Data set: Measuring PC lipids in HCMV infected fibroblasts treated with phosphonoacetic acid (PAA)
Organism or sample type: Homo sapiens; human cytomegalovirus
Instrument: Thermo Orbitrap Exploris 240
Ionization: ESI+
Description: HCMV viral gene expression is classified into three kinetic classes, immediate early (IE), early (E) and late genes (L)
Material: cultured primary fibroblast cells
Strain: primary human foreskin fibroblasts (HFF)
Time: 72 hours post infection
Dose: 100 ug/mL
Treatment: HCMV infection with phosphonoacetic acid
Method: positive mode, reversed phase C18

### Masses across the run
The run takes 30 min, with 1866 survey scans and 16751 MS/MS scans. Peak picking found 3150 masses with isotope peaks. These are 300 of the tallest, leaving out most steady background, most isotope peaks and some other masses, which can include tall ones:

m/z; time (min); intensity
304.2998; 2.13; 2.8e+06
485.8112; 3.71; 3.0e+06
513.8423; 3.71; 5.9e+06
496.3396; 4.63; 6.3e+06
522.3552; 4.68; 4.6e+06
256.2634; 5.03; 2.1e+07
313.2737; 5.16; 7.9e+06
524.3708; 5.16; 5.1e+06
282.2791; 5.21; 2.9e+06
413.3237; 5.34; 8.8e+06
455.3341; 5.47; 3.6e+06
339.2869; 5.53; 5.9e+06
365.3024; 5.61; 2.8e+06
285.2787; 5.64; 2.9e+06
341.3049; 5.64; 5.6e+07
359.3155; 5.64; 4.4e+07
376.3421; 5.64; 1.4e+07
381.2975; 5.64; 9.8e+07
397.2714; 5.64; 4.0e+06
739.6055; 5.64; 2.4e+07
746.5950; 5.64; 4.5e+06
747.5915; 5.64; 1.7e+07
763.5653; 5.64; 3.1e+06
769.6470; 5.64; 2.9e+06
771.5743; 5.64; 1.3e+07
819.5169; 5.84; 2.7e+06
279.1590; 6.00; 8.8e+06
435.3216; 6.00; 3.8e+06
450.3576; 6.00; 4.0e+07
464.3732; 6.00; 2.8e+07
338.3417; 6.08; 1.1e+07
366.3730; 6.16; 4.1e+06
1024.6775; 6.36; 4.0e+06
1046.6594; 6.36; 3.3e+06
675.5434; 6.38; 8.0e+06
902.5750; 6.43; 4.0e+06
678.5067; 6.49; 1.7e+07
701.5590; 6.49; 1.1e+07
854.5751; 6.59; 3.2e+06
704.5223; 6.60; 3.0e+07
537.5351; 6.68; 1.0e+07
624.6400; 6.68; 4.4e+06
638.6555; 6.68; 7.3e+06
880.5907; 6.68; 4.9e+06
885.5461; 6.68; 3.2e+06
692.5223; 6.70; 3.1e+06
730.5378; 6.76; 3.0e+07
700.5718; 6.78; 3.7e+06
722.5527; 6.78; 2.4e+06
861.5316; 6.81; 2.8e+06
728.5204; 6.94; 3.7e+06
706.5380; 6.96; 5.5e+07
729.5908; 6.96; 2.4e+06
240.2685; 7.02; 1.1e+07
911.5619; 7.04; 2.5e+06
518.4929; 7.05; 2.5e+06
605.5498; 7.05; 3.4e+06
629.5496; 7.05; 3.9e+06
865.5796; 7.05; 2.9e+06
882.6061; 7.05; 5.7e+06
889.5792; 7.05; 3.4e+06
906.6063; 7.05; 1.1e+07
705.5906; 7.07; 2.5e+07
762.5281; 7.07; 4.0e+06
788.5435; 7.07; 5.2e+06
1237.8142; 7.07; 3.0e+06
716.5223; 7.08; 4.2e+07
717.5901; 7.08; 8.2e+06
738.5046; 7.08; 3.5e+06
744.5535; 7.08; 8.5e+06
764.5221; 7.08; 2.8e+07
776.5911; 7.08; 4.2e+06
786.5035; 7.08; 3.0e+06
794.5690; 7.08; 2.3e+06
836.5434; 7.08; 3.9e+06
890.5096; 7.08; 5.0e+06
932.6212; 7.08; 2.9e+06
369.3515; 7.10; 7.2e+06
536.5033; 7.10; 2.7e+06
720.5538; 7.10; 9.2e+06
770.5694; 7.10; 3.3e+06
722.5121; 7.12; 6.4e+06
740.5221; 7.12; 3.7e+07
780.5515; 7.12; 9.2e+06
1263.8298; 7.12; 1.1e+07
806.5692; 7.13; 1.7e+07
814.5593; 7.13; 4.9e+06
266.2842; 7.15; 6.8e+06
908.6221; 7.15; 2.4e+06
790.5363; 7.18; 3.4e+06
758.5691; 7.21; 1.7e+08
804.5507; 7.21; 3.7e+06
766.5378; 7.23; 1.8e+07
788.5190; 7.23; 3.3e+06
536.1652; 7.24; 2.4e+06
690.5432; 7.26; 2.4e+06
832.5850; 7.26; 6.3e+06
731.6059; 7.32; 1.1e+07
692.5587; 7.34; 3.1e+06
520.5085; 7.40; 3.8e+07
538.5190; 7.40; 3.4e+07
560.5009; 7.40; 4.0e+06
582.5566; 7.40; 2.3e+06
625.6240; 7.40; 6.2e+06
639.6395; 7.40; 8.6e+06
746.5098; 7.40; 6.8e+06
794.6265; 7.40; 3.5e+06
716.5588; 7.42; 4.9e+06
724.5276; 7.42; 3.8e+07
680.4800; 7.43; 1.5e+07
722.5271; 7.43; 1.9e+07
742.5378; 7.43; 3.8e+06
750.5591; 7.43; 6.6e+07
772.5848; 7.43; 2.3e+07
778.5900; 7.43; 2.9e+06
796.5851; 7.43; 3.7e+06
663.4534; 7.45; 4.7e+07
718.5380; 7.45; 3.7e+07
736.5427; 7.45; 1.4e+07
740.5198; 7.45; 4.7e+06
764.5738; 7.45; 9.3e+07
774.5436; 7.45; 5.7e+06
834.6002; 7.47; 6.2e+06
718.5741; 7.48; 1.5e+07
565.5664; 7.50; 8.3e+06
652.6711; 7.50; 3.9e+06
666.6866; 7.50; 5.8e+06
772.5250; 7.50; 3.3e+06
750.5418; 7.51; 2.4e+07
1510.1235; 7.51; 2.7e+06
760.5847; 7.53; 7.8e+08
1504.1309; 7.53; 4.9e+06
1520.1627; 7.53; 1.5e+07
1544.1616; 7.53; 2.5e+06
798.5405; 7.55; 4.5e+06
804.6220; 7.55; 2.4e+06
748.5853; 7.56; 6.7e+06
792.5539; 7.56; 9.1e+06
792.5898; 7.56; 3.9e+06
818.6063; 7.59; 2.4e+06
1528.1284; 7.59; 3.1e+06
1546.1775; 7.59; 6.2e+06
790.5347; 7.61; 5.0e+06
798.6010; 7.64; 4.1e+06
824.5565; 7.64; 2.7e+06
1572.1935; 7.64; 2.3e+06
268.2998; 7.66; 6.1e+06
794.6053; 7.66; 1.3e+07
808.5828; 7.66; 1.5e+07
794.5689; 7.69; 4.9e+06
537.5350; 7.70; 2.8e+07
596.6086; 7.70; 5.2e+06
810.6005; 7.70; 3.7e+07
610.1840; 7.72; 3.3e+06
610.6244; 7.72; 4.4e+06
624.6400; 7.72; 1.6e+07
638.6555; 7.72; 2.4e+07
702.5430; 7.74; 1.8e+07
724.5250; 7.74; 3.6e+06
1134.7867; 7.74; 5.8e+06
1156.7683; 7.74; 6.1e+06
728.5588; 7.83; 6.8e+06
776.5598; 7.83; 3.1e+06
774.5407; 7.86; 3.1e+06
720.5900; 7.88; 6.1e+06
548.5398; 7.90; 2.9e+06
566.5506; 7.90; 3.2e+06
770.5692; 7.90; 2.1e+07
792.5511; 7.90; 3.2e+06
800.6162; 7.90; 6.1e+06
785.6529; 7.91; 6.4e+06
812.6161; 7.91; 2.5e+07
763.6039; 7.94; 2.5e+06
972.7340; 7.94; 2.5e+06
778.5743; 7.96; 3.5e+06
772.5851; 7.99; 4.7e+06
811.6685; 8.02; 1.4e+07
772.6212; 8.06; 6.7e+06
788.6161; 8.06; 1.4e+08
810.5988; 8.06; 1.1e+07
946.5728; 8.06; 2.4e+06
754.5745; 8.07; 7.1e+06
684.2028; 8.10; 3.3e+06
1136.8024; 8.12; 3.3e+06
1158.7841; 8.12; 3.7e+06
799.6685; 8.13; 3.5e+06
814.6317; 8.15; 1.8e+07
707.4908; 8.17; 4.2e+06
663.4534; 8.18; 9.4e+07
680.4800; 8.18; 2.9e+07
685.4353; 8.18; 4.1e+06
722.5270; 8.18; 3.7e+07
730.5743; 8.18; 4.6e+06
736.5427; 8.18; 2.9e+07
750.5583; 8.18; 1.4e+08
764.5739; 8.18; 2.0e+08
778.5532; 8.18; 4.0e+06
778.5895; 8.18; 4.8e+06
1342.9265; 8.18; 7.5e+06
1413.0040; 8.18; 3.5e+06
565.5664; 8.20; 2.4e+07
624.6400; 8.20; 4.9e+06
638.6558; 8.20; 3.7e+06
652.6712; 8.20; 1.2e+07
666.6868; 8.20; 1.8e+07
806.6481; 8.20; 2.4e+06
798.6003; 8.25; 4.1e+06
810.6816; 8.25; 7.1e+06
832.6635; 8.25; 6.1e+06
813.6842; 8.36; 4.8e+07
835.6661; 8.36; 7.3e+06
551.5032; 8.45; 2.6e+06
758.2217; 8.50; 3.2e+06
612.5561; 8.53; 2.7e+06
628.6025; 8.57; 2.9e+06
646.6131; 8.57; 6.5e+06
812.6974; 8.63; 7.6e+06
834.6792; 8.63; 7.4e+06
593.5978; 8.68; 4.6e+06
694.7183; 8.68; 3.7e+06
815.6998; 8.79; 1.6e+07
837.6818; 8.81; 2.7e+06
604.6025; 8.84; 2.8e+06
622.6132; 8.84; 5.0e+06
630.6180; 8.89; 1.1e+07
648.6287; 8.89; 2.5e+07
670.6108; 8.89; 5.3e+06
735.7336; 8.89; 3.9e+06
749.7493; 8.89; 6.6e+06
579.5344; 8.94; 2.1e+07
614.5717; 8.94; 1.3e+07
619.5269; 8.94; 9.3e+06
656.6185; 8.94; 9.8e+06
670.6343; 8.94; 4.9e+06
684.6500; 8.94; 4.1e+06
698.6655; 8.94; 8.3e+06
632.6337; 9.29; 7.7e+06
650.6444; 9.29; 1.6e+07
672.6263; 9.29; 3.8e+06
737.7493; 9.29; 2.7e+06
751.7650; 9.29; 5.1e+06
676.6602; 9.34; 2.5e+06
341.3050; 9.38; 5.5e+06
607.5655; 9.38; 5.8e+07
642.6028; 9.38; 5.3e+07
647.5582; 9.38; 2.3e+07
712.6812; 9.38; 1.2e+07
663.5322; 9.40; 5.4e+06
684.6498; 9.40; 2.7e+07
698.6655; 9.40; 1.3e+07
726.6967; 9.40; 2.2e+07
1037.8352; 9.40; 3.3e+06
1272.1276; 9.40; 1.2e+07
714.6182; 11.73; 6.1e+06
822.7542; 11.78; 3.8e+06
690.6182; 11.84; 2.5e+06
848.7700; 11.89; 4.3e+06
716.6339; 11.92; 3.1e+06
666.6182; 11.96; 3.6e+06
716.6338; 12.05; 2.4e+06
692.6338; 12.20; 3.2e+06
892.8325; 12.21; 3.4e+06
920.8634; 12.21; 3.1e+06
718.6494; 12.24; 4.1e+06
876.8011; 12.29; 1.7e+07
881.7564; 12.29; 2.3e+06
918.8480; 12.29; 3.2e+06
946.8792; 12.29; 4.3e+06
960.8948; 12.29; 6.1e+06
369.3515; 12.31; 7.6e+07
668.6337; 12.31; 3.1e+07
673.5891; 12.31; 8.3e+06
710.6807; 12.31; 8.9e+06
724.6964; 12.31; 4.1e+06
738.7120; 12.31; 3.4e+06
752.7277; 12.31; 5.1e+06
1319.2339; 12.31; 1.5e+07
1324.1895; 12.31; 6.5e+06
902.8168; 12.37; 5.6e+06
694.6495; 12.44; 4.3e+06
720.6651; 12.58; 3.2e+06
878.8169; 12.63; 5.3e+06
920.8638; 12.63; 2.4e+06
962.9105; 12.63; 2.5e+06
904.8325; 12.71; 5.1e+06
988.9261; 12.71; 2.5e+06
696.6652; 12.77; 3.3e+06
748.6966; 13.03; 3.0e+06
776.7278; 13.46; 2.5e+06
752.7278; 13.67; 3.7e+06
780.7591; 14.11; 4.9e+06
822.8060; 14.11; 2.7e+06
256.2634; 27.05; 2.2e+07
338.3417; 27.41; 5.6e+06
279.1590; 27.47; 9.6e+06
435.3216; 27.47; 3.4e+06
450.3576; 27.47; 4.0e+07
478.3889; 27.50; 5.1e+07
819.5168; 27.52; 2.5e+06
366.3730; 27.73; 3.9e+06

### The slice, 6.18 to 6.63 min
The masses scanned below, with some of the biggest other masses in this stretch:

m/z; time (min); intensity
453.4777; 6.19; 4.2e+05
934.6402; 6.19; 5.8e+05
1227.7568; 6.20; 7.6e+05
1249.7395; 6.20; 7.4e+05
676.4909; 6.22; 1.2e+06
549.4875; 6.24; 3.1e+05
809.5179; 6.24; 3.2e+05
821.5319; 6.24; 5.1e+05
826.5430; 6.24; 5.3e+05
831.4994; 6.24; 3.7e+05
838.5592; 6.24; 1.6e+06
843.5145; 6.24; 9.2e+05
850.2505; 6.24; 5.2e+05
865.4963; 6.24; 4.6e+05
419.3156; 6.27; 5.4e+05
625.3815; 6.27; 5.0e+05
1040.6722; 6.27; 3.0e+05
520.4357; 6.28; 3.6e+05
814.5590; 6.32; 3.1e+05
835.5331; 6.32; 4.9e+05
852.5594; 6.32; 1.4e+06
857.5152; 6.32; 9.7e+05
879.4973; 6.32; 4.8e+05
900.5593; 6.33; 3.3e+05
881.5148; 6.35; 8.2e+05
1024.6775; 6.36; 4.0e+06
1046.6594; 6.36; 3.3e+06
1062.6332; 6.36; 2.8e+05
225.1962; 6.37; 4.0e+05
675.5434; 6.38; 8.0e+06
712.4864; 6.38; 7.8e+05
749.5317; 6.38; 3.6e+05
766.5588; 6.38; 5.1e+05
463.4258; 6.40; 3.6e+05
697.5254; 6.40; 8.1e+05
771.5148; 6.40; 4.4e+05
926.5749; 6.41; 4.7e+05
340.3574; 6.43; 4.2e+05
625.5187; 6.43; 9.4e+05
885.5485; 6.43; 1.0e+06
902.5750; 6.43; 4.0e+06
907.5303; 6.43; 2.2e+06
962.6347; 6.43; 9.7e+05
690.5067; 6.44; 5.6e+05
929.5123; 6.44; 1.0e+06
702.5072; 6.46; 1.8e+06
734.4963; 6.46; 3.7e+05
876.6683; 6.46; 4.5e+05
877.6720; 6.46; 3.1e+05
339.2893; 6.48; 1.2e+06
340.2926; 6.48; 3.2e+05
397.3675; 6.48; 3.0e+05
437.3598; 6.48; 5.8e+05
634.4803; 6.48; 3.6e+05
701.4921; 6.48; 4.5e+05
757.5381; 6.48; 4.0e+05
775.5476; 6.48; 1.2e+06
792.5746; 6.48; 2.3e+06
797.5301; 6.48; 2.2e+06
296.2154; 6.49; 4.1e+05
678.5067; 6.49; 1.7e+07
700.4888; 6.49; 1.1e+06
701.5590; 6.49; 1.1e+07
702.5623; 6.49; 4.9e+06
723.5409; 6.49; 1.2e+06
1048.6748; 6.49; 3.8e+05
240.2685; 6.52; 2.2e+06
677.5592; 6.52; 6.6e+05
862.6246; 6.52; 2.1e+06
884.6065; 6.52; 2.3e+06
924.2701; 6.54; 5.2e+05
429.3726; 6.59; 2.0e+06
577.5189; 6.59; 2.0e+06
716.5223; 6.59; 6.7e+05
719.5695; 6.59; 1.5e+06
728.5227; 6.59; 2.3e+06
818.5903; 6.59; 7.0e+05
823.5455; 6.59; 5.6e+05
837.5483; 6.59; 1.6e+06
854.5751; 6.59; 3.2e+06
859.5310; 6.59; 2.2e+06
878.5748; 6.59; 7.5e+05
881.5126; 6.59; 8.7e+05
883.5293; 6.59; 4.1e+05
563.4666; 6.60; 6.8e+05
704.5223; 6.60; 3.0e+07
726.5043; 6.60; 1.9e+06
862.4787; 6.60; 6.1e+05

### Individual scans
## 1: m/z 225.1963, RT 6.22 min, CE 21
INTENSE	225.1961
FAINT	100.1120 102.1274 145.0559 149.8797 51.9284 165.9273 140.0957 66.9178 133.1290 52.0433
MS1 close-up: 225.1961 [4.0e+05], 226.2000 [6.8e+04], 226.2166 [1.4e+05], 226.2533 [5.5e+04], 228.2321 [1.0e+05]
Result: Tentatively Dicyclohexylurea, O=C(NC1CCCCC1)NC1CCCCC1 (C13H24N2O, [M+H]+). Estimated probability 0.53.
Candidates for C13H24N2O [M+H]+, with the chance of each: Dicyclohexylurea, O=C(NC1CCCCC1)NC1CCCCC1, p=0.53; something else, p=0.47
Peak formulas, by exact mass: 100.1120 = C6H14N+ (C7H11NO lost); 102.1274 = C6H16N+ (C7H9NO lost); 225.1961 = precursor

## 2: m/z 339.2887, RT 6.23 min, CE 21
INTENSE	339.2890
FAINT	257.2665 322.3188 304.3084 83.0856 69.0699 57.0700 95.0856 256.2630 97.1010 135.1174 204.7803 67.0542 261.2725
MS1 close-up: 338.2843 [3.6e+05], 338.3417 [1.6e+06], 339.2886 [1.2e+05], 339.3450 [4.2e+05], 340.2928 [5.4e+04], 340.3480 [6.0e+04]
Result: Best ion formula, uncertain: C21H39O3+. A better scan would help confirm this. The spectrum may be mixed.

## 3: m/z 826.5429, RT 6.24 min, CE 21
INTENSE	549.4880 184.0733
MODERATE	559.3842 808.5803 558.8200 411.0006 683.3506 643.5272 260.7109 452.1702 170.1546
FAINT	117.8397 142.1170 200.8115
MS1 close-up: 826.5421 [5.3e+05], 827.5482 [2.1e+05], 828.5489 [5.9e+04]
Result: The ion is C41H81NO13P+. Estimated probability 0.97. Class: Glycerophospholipids.
Peak formulas, by exact mass: 170.1546 = C10H20NO+; 184.0733 = C5H15NO4P+; 549.4880 = C35H65O4+; 559.3842 = C30H55O9+

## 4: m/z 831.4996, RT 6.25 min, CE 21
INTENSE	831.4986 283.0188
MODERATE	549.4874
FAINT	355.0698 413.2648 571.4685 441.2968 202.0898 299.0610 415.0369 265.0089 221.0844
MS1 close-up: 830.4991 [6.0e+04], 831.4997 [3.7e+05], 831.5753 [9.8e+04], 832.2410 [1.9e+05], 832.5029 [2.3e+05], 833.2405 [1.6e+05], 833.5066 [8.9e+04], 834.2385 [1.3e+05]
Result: Elutes with scan 3, and the two masses fit one molecule, C41H77O13P, as [M+NH4]+ there and [M+Na]+ here. So this ion is probably C41H77NaO13P+.
Peak formulas, by exact mass: 283.0188 = C6H13NaO9P+; 549.4874 = C35H65O4+; 571.4685 = C35H64NaO4+; 831.4986 = precursor

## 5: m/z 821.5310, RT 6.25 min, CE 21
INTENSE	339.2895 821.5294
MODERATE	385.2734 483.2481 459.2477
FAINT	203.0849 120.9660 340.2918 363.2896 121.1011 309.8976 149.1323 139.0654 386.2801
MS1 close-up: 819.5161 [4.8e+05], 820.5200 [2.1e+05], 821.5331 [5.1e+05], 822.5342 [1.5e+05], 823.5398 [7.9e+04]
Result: Ion C46H78O10P+, likely [M+H]+ of C46H77O10P; structure open. Estimated probability 0.78. Class: Glycerophospholipids.
Peak formulas, by exact mass: 203.0849 = C16H11+; 339.2895 = C21H39O3+; 385.2734 = C25H37O3+; 821.5294 = precursor

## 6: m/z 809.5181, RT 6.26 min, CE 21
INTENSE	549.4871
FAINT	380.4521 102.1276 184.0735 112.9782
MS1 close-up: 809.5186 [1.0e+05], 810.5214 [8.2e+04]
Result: Elutes with scan 4, and the two masses fit one molecule, C41H77O13P, as [M+Na]+ there and [M+H]+ here. Probably PI 32:1, C41H77O13P, as [M+H]+. Estimated probability 0.72.
Peak formulas, by exact mass: 549.4871 = C35H65O4+

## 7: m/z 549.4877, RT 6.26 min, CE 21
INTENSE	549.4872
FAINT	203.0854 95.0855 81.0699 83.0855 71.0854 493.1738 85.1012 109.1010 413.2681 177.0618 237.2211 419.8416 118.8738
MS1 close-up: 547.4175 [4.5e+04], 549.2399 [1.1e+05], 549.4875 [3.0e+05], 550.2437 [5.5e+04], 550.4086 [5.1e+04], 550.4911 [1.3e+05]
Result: Comes out with scan 6, which has this ion among its fragments, so it may be a piece formed before the scan. From this scan alone: Best ion formula, uncertain: C35H65O4+.

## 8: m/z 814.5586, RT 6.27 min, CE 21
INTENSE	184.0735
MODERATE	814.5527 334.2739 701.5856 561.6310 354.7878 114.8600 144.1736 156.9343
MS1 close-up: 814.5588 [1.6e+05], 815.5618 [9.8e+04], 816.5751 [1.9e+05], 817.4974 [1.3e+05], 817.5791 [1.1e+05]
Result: Best ion formula, uncertain: C44H81NO10P+. Estimated probability 0.63.
Peak formulas, by exact mass: 184.0735 = C5H15NO4P+; 334.2739 = C21H36NO2+; 814.5527 = precursor

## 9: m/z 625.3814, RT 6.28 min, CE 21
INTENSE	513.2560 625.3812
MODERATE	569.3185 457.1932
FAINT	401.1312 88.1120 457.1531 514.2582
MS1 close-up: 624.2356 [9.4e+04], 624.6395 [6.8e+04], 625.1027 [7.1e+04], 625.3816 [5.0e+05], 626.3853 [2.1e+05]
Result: Mass differences fit C4H8 to 569.3185. Candidate ion formulas, none certain: C31H53N4O9+ 0.19. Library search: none.

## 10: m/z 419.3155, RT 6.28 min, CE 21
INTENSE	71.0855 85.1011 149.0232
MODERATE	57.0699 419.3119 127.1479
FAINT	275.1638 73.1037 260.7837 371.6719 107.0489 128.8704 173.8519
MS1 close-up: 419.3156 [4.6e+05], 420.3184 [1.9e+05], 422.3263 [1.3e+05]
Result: Ion C26H43O4+, likely [M+H]+ of C26H42O4; structure open. Estimated probability 0.94. Class: Benzene and substituted derivatives.
Peak formulas, by exact mass: 57.0699 = C4H9+; 71.0855 = C5H11+; 85.1011 = C6H13+; 107.0489 = C7H7O+; 127.1479 = C9H19+; 149.0232 = C8H5O3+; 275.1638 = C17H23O3+ (C9H20O lost); 419.3119 = precursor

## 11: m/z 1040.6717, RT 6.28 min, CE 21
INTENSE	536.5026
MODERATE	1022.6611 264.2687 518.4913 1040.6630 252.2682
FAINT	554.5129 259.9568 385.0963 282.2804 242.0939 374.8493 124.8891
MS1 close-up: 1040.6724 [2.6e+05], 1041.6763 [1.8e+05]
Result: Ion C52H98NO19+, likely [M+H]+ of C52H97NO19; structure open.

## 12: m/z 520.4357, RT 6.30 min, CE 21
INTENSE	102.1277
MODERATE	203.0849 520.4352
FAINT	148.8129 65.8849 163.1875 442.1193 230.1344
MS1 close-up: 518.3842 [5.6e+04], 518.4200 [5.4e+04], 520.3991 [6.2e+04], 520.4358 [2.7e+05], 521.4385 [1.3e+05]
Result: Candidate ion formulas, none certain: C32H58NO4+ 0.81. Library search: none.

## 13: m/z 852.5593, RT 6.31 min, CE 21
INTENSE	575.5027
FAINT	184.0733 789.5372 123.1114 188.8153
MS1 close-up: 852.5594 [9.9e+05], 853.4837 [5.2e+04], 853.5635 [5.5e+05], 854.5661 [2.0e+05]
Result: [M+NH4]+ of PI 34:2, C43H79O13P (rule-based lipid annotation).
Peak formulas, by exact mass: 575.5027 = C37H67O4+

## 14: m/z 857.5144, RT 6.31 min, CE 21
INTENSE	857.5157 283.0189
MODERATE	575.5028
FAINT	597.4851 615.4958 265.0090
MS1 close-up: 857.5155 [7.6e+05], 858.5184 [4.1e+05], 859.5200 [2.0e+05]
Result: Comes out with scan 13, and together they fit one molecule, C43H79O13P, as [M+NH4]+ there and [M+Na]+ here. That would make the ion C43H79NaO13P+.
Peak formulas, by exact mass: 283.0189 = C6H13NaO9P+; 575.5028 = C37H67O4+; 857.5157 = precursor

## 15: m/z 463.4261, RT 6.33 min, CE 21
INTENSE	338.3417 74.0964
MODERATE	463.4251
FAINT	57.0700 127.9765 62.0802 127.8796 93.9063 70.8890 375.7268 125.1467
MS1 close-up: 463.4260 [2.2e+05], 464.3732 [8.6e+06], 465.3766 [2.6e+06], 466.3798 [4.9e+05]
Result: The ion is C29H55N2O2+. Estimated probability 0.94.
Candidates for C29H54N2O2 [M+H]+, with the chance of each: N-cyclohexyl-N-(cyclohexylcarbamoyl)hexadecanamide, CCCCCCCCCCCCCCCC(=O)N(C(=O)NC1CCCCC1)C1CCCCC1, p=0.27; something else, p=0.73
Peak formulas, by exact mass: 74.0964 = C4H12N+; 338.3417 = C22H44NO+ (C7H11NO lost); 463.4251 = precursor

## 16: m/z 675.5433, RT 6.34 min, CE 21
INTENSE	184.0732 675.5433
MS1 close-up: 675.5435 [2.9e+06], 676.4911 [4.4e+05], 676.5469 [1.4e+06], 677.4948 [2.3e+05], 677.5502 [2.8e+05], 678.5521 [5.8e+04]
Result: Ion C37H76N2O6P+, likely [M+H]+ of C37H75N2O6P; structure open. Estimated probability 0.90. Class: Sphingolipids.
Peak formulas, by exact mass: 184.0732 = C5H15NO4P+; 675.5433 = precursor

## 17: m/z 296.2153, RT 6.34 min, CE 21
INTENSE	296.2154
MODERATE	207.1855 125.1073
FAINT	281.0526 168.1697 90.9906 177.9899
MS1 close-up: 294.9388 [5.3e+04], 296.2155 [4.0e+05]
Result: Candidate ion formulas, none certain: C16H30N3S+ 0.71. Under C16H30N3S+: assigned product ions: 207.1855 C13H23N2+, 125.1073 C7H13N2+. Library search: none.

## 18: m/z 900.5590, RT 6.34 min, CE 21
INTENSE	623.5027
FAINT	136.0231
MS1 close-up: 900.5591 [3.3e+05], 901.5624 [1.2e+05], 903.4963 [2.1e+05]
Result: Ion C47H83NO13P+, likely [M+NH4]+ of C47H79O13P; structure open. A better scan would help confirm this. Estimated probability 0.76.
Peak formulas, by exact mass: 623.5027 = C41H67O4+

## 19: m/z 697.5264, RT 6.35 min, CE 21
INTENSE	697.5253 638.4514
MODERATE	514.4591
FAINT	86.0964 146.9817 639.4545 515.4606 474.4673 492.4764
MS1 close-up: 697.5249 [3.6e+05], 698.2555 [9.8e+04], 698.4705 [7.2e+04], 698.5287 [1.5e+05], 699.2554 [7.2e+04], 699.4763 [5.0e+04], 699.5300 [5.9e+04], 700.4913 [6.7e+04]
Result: Appears at about the same time as scan 16, and together they fit one molecule, C37H75N2O6P, as [M+H]+ there and [M+Na]+ here. [M+Na]+ of SM 32:1;O2, C37H75N2O6P. Estimated probability 0.95.
Peak formulas, by exact mass: 86.0964 = C5H12N+; 146.9817 = C2H5NaO4P+; 514.4591 = C32H61NNaO2+ (C5H14NO4P lost); 638.4514 = C34H66NNaO6P+ (C3H9N lost); 697.5253 = precursor

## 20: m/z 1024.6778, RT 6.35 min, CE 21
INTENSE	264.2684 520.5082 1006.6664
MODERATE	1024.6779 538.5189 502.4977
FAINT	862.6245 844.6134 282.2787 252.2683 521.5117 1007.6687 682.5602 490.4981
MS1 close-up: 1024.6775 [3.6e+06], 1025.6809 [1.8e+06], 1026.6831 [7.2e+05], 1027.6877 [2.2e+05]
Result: Ion C52H98NO18+, likely [M+H]+ of C52H97NO18; structure open. Estimated probability 0.97. Class: Sphingolipids.
Candidates for C52H97NO18 [M+H]+, with the chance of each: CCCCCCCCCCCCCC=CC(O)C(COC1OC(CO)C(OC2OC(CO)C(OC3OC(CO)C(O)C(O)C3O)C(O)C2O)C(O)C1O)NC(=O)CCCCCCCCCCCCCCC, p=0.29; iGb3Cer d18:1/16:0, CCCCCCCCCCCCCC=CC(O)C(COC1OC(CO)C(OC2OC(CO)C(O)C(OC3OC(CO)C(O)C(O)C3O)C2O)C(O)C1O)NC(=O)CCCCCCCCCCCCCCC, p=0.09; CCCCCCCCCCCCCC=CC(O)C(COC1OC(COC2OC(COC3OC(CO)C(O)C(O)C3O)C(O)C(O)C2O)C(O)C(O)C1O)NC(=O)CCCCCCCCCCCCCCC, p=0.05; something else, p=0.57
Peak formulas, by exact mass: 252.2683 = C17H34N+; 264.2684 = C18H34N+; 282.2787 = C18H36NO+; 490.4981 = C33H64NO+; 502.4977 = C34H64NO+; 682.5602 = C40H76NO7+; 844.6134 = C46H86NO12+ (C6H12O6 lost); 862.6245 = C46H88NO13+ (C6H10O5 lost); 1006.6664 = C52H96NO17+ (H2O lost); 1024.6779 = precursor

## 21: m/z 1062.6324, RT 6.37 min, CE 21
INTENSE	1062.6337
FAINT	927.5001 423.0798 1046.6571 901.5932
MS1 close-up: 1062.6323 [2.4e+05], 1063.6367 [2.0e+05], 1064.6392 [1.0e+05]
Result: Comes out with scan 20, and the two masses fit one molecule, C52H97NO18, as [M+H]+ there and [M+K]+ here. The ion is then C52H97KNO18+.

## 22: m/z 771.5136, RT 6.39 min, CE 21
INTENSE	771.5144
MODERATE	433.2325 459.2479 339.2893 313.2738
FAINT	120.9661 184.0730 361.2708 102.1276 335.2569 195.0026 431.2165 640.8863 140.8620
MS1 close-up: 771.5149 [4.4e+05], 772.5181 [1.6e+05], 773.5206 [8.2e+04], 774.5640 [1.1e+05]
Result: Best ion formula, uncertain: C40H77NaO10P+.
Peak formulas, by exact mass: 313.2738 = C19H37O3+; 339.2893 = C21H39O3+; 361.2708 = C21H38NaO3+; 433.2325 = C19H39NaO7P+; 459.2479 = C21H41NaO7P+; 771.5144 = precursor

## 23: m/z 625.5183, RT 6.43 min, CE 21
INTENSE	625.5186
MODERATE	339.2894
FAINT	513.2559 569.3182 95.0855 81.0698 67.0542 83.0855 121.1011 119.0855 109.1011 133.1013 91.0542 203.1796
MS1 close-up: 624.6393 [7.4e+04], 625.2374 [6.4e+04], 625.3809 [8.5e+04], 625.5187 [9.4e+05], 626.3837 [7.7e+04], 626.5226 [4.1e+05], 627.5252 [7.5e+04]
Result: Ion C41H69O4+, likely [M+H-H2O]+ of C41H70O5; structure open. Estimated probability 0.92. Class: Glycerolipids.
Peak formulas, by exact mass: 67.0542 = C5H7+; 81.0698 = C6H9+; 83.0855 = C6H11+; 91.0542 = C7H7+; 95.0855 = C7H11+; 109.1011 = C8H13+; 119.0855 = C9H11+; 121.1011 = C9H13+; 133.1013 = C10H13+; 203.1796 = C15H23+; 339.2894 = C21H39O3+; 625.5186 = precursor

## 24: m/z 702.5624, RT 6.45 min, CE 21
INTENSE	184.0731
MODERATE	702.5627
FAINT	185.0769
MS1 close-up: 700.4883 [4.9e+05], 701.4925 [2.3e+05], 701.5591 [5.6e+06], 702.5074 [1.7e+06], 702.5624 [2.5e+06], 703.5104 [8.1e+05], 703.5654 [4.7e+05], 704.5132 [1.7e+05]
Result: [M+H]+ of SM 34:2;O2, C39H77N2O6P. The selected precursor is its M+1 isotope peak. Estimated probability 0.91.

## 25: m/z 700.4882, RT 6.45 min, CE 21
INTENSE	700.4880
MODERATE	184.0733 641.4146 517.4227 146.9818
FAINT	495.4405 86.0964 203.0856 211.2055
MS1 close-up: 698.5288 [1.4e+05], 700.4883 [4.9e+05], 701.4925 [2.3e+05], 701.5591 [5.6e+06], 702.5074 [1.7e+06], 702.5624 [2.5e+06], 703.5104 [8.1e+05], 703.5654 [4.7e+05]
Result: The ion is C36H72NNaO8P+. Estimated probability 0.99. Class: Glycerophospholipids.
Peak formulas, by exact mass: 86.0964 = C5H12N+; 146.9818 = C2H5NaO4P+; 203.0856 = C16H11+; 495.4405 = C31H59O4+; 517.4227 = C31H58NaO4+ (C5H14NO4P lost); 641.4146 = C33H63NaO8P+ (C3H9N lost); 700.4880 = precursor

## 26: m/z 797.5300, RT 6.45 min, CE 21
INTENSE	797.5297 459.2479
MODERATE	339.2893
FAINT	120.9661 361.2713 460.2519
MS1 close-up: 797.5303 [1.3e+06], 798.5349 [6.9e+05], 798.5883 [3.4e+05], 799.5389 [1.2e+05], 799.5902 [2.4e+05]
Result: Best ion formula, uncertain: C42H79NaO10P+.
Peak formulas, by exact mass: 339.2893 = C21H39O3+; 361.2713 = C21H38NaO3+; 459.2479 = C21H41NaO7P+; 797.5297 = precursor

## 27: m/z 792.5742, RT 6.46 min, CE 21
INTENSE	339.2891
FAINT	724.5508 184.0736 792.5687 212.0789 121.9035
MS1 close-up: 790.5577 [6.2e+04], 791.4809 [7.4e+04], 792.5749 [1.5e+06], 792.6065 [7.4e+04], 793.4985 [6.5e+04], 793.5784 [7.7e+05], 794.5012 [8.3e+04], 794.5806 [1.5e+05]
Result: Elutes with scan 26, and the two masses fit one molecule, C42H79O10P, as [M+Na]+ there and [M+NH4]+ here. So this ion is probably C42H83NO10P+.
Peak formulas, by exact mass: 184.0736 = C5H15NO4P+; 339.2891 = C21H39O3+; 792.5687 = precursor

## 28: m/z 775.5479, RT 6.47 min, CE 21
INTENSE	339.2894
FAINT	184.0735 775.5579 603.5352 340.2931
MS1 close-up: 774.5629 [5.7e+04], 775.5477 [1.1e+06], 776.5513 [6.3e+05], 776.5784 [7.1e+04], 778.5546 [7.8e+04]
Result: Elutes with scan 27, and the two masses fit one molecule, C42H79O10P, as [M+NH4]+ there and [M+H]+ here. So this ion is probably C42H80O10P+.
Peak formulas, by exact mass: 339.2894 = C21H39O3+

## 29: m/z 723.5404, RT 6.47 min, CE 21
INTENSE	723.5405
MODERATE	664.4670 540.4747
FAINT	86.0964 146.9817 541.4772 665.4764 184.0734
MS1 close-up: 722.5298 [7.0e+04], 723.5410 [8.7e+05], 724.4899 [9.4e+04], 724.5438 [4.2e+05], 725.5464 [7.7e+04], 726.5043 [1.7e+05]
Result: A weak lead: SM 34:2;O2, C39H77N2O6P, [M+Na]+. Estimated probability 0.55.
Peak formulas, by exact mass: 86.0964 = C5H12N+; 146.9817 = C2H5NaO4P+; 540.4747 = C34H63NNaO2+ (C5H14NO4P lost); 664.4670 = C36H68NNaO6P+ (C3H9N lost); 723.5405 = precursor

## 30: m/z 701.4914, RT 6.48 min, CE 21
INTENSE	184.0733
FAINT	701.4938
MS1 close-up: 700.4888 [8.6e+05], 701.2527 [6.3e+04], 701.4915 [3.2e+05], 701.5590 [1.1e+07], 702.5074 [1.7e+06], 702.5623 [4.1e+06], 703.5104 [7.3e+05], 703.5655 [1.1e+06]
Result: The ion is C36H72NNaO8P+. Estimated probability 0.96. Class: Glycerophospholipids. The selected precursor is its M+1 isotope peak. The spectrum may be mixed.

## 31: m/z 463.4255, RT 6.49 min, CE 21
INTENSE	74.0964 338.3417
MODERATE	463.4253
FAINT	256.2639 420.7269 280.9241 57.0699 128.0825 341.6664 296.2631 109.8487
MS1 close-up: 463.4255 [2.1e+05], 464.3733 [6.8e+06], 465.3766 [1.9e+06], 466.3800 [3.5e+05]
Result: The ion is C29H55N2O2+. Estimated probability 0.94.
Candidates for C29H54N2O2 [M+H]+, with the chance of each: N-cyclohexyl-N-(cyclohexylcarbamoyl)hexadecanamide, CCCCCCCCCCCCCCCC(=O)N(C(=O)NC1CCCCC1)C1CCCCC1, p=0.27; something else, p=0.73
Peak formulas, by exact mass: 74.0964 = C4H12N+; 256.2639 = C16H34NO+; 338.3417 = C22H44NO+ (C7H11NO lost); 463.4253 = precursor

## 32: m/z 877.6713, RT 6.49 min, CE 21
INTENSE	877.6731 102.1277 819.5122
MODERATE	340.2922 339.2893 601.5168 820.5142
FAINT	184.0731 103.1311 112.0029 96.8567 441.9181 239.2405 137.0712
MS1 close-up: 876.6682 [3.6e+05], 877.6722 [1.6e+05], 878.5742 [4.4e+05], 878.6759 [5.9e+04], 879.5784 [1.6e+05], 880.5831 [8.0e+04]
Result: No confident formula. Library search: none.

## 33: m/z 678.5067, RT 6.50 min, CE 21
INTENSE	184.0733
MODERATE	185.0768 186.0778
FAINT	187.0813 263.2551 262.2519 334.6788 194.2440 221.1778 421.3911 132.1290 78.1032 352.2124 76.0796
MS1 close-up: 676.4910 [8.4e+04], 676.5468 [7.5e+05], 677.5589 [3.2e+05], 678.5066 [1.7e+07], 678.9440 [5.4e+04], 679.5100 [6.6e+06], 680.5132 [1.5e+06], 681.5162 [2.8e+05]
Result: Level 3: PC 28:0 | C36H72NO8P | [M+H]+.
Peak formulas, by exact mass: 184.0733 = C5H15NO4P+; 262.2519 = C18H32N+

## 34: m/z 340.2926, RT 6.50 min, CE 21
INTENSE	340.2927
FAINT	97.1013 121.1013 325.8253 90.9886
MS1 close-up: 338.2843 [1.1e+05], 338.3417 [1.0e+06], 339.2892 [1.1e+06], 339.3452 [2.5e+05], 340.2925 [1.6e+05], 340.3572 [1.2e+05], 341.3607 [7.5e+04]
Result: The ion is C21H39O3+. The selected precursor is its M+1 isotope peak. Estimated probability 0.96.

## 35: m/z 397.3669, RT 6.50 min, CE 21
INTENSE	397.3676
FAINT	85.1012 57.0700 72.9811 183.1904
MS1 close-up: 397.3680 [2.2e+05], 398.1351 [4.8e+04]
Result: Best ion formula, uncertain: C25H49O3+. Estimated probability 0.54.
Peak formulas, by exact mass: 57.0700 = C4H9+; 85.1012 = C6H13+; 397.3676 = precursor

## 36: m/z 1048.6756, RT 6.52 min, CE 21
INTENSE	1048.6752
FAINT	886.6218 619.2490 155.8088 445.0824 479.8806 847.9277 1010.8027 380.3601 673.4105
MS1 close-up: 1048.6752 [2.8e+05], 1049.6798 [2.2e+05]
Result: The ion is C52H99NNaO18+. This ion alone may not settle the call.

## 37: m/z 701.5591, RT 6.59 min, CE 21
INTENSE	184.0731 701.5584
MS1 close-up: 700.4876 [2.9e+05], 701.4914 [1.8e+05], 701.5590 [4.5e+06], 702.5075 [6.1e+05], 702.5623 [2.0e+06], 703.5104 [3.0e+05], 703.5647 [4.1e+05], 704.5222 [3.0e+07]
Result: Comes out with scan 29, and together they fit one molecule, C39H77N2O6P, as [M+Na]+ there and [M+H]+ here. [M+H]+ of SM 34:2;O2, C39H77N2O6P. Estimated probability 0.97.
Peak formulas, by exact mass: 184.0731 = C5H15NO4P+; 701.5584 = precursor

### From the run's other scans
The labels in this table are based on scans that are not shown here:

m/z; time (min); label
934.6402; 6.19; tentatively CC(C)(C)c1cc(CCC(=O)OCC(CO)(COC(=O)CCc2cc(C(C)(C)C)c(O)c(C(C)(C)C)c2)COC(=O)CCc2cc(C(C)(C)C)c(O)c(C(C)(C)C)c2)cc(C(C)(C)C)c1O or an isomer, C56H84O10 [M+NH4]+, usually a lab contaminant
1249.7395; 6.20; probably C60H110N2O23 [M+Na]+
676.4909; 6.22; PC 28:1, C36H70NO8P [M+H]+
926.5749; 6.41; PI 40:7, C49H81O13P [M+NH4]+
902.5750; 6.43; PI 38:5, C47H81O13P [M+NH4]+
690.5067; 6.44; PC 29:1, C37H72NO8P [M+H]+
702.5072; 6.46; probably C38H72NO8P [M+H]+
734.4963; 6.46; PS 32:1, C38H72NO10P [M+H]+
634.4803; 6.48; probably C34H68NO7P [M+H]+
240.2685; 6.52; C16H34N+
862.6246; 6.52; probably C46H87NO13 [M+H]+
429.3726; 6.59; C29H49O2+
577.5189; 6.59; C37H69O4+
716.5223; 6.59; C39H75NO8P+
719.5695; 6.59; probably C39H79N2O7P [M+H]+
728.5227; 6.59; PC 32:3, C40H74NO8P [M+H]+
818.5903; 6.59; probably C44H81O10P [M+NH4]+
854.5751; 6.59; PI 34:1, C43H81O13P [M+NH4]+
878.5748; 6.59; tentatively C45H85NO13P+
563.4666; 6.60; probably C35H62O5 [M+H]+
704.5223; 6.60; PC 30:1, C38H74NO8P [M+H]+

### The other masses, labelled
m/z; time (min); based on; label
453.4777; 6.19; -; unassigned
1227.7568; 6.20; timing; probably [M+H]+ of the molecule that gives 1249.7395 (C60H110N2O23)
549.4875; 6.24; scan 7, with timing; C35H65O4+, probably an in-source fragment of the molecule that gives 809.5179 (likely PI 32:1)
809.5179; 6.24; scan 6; likely PI 32:1, C41H77O13P [M+H]+
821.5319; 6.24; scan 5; probably C46H77O10P [M+H]+
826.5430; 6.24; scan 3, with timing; probably [M+NH4]+ of the molecule that gives 809.5179 (likely PI 32:1)
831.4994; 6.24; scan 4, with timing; probably [M+Na]+ of the molecule that gives 809.5179 (likely PI 32:1)
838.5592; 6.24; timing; probably [M+NH4]+ of the molecule that gives 821.5319 (C46H77O10P)
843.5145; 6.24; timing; probably [M+Na]+ of the molecule that gives 821.5319 (C46H77O10P)
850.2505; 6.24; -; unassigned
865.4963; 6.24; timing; probably [M+2Na-H]+ of the molecule that gives 821.5319 (C46H77O10P)
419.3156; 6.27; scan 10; probably C26H42O4 [M+H]+
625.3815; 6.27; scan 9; unassigned
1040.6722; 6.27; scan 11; probably C52H97NO19 [M+H]+
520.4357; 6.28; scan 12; unassigned
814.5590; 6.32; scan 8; tentatively C44H81NO10P+
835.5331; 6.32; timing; probably [M+H]+ of the molecule that gives 852.5594 (PI 34:2)
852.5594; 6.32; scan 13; PI 34:2, C43H79O13P [M+NH4]+
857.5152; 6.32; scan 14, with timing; probably [M+Na]+ of the molecule that gives 852.5594 (PI 34:2)
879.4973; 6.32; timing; probably [M+2Na-H]+ of the molecule that gives 852.5594 (PI 34:2)
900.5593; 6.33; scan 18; probably C47H79O13P [M+NH4]+
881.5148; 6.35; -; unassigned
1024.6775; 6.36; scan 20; probably C52H97NO18 [M+H]+
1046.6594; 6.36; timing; probably [M+Na]+ of the molecule that gives 1024.6775 (C52H97NO18)
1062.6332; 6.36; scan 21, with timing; probably [M+K]+ of the molecule that gives 1024.6775 (C52H97NO18)
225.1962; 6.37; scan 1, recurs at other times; tentatively Dicyclohexylurea, C13H24N2O [M+H]+, usually a lab contaminant (perhaps background, or a peak's tail)
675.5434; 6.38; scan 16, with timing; probably [M+H]+ of the molecule that gives 697.5254 (SM 32:1;O2)
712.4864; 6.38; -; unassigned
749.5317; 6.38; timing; probably [M+H]+ of the molecule that gives 771.5148 (tentatively C40H77O10P)
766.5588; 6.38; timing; probably [M+NH4]+ of the molecule that gives 771.5148 (tentatively C40H77O10P)
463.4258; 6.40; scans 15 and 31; C29H55N2O2+
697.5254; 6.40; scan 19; SM 32:1;O2, C37H75N2O6P [M+Na]+
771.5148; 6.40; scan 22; tentatively C40H77NaO10P+, which with 749.5317 and 766.5588 fits [M+Na]+ of C40H77O10P
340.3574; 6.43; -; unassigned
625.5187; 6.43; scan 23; probably C41H70O5 [M+H-H2O]+
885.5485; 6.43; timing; probably [M+H]+ of the molecule that gives 902.5750 (PI 38:5)
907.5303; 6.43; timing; probably [M+Na]+ of the molecule that gives 902.5750 (PI 38:5)
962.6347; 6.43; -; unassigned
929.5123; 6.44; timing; probably [M+2Na-H]+ of the molecule that gives 902.5750 (PI 38:5)
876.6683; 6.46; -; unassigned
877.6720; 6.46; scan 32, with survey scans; probably an isotope peak of 876.6683
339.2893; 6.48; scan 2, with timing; C21H39O3+, probably an in-source fragment of the molecule that gives 792.5746 (C42H79O10P)
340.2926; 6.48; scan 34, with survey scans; probably an isotope peak of 339.2893
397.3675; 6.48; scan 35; tentatively C25H49O3+
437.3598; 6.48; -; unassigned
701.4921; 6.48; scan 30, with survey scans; probably an isotope peak of 700.4888
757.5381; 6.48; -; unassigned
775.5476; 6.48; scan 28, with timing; probably [M+H]+ of the molecule that gives 792.5746 (C42H79O10P)
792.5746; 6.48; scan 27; probably C42H79O10P [M+NH4]+
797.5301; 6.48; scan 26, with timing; probably [M+Na]+ of the molecule that gives 792.5746 (C42H79O10P)
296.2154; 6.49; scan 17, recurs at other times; unassigned (perhaps background, or a peak's tail)
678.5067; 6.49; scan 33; PC 28:0, C36H72NO8P [M+H]+
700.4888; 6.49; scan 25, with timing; probably [M+Na]+ of the molecule that gives 678.5067 (PC 28:0)
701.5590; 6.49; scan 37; SM 34:2;O2, C39H77N2O6P [M+H]+
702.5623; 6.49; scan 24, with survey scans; probably an isotope peak of 701.5590
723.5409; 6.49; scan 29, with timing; probably [M+Na]+ of the molecule that gives 701.5590 (SM 34:2;O2)
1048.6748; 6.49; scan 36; probably C52H99NNaO18+
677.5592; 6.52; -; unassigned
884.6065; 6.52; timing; probably [M+Na]+ of the molecule that gives 862.6246 (C46H87NO13)
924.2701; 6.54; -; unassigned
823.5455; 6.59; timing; probably [M+Na]+ of the molecule that gives 818.5903 (C44H81O10P)
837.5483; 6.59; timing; probably [M+H]+ of the molecule that gives 854.5751 (PI 34:1)
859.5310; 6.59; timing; probably [M+Na]+ of the molecule that gives 854.5751 (PI 34:1)
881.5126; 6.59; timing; probably [M+2Na-H]+ of the molecule that gives 854.5751 (PI 34:1)
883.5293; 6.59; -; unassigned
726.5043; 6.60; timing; probably [M+Na]+ of the molecule that gives 704.5223 (PC 30:1)
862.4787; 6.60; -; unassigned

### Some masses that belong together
- At 6.20 min, 2 masses probably come from one molecule, C60H110N2O23: 1249.7395 [M+Na]+ and 1227.7568 [M+H]+.
- At 6.24 min, 4 masses probably come from one molecule, likely PI 32:1 (C41H77O13P): 809.5179 [M+H]+, 831.4994 [M+Na]+, 826.5430 [M+NH4]+ and 549.4875 fragment.
- At 6.24 min, 4 masses probably come from one molecule, C46H77O10P: 821.5319 [M+H]+, 843.5145 [M+Na]+, 838.5592 [M+NH4]+ and 865.4963 [M+2Na-H]+.
- At 6.32 min, 4 masses probably come from one molecule, PI 34:2 (C43H79O13P): 852.5594 [M+NH4]+, 835.5331 [M+H]+, 857.5152 [M+Na]+ and 879.4973 [M+2Na-H]+.
- At 6.36 min, 3 masses probably come from one molecule, C52H97NO18: 1024.6775 [M+H]+, 1046.6594 [M+Na]+ and 1062.6332 [M+K]+.
- At 6.40 min, 2 masses probably come from one molecule, SM 32:1;O2 (C37H75N2O6P): 697.5254 [M+Na]+ and 675.5434 [M+H]+.
- At 6.40 min, 3 masses probably come from one molecule, C40H77O10P: 771.5148 [M+Na]+, 749.5317 [M+H]+ and 766.5588 [M+NH4]+.
- At 6.43 min, 4 masses probably come from one molecule, PI 38:5 (C47H81O13P): 902.5750 [M+NH4]+, 885.5485 [M+H]+, 907.5303 [M+Na]+ and 929.5123 [M+2Na-H]+.
- At 6.48 min, 4 masses probably come from one molecule, C42H79O10P: 792.5746 [M+NH4]+, 775.5476 [M+H]+, 797.5301 [M+Na]+ and 339.2893 fragment.
- At 6.49 min, 2 masses probably come from one molecule, PC 28:0 (C36H72NO8P): 678.5067 [M+H]+ and 700.4888 [M+Na]+.
- At 6.49 min, 2 masses probably come from one molecule, SM 34:2;O2 (C39H77N2O6P): 701.5590 [M+H]+ and 723.5409 [M+Na]+.
- At 6.52 min, 2 masses probably come from one molecule, C46H87NO13: 862.6246 [M+H]+ and 884.6065 [M+Na]+.
- At 6.59 min, 4 masses probably come from one molecule, PI 34:1 (C43H81O13P): 854.5751 [M+NH4]+, 837.5483 [M+H]+, 859.5310 [M+Na]+ and 881.5126 [M+2Na-H]+.
- At 6.59 min, 2 masses probably come from one molecule, C44H81O10P: 818.5903 [M+NH4]+ and 823.5455 [M+Na]+.
- At 6.60 min, 2 masses probably come from one molecule, PC 30:1 (C38H74NO8P): 704.5223 [M+H]+ and 726.5043 [M+Na]+.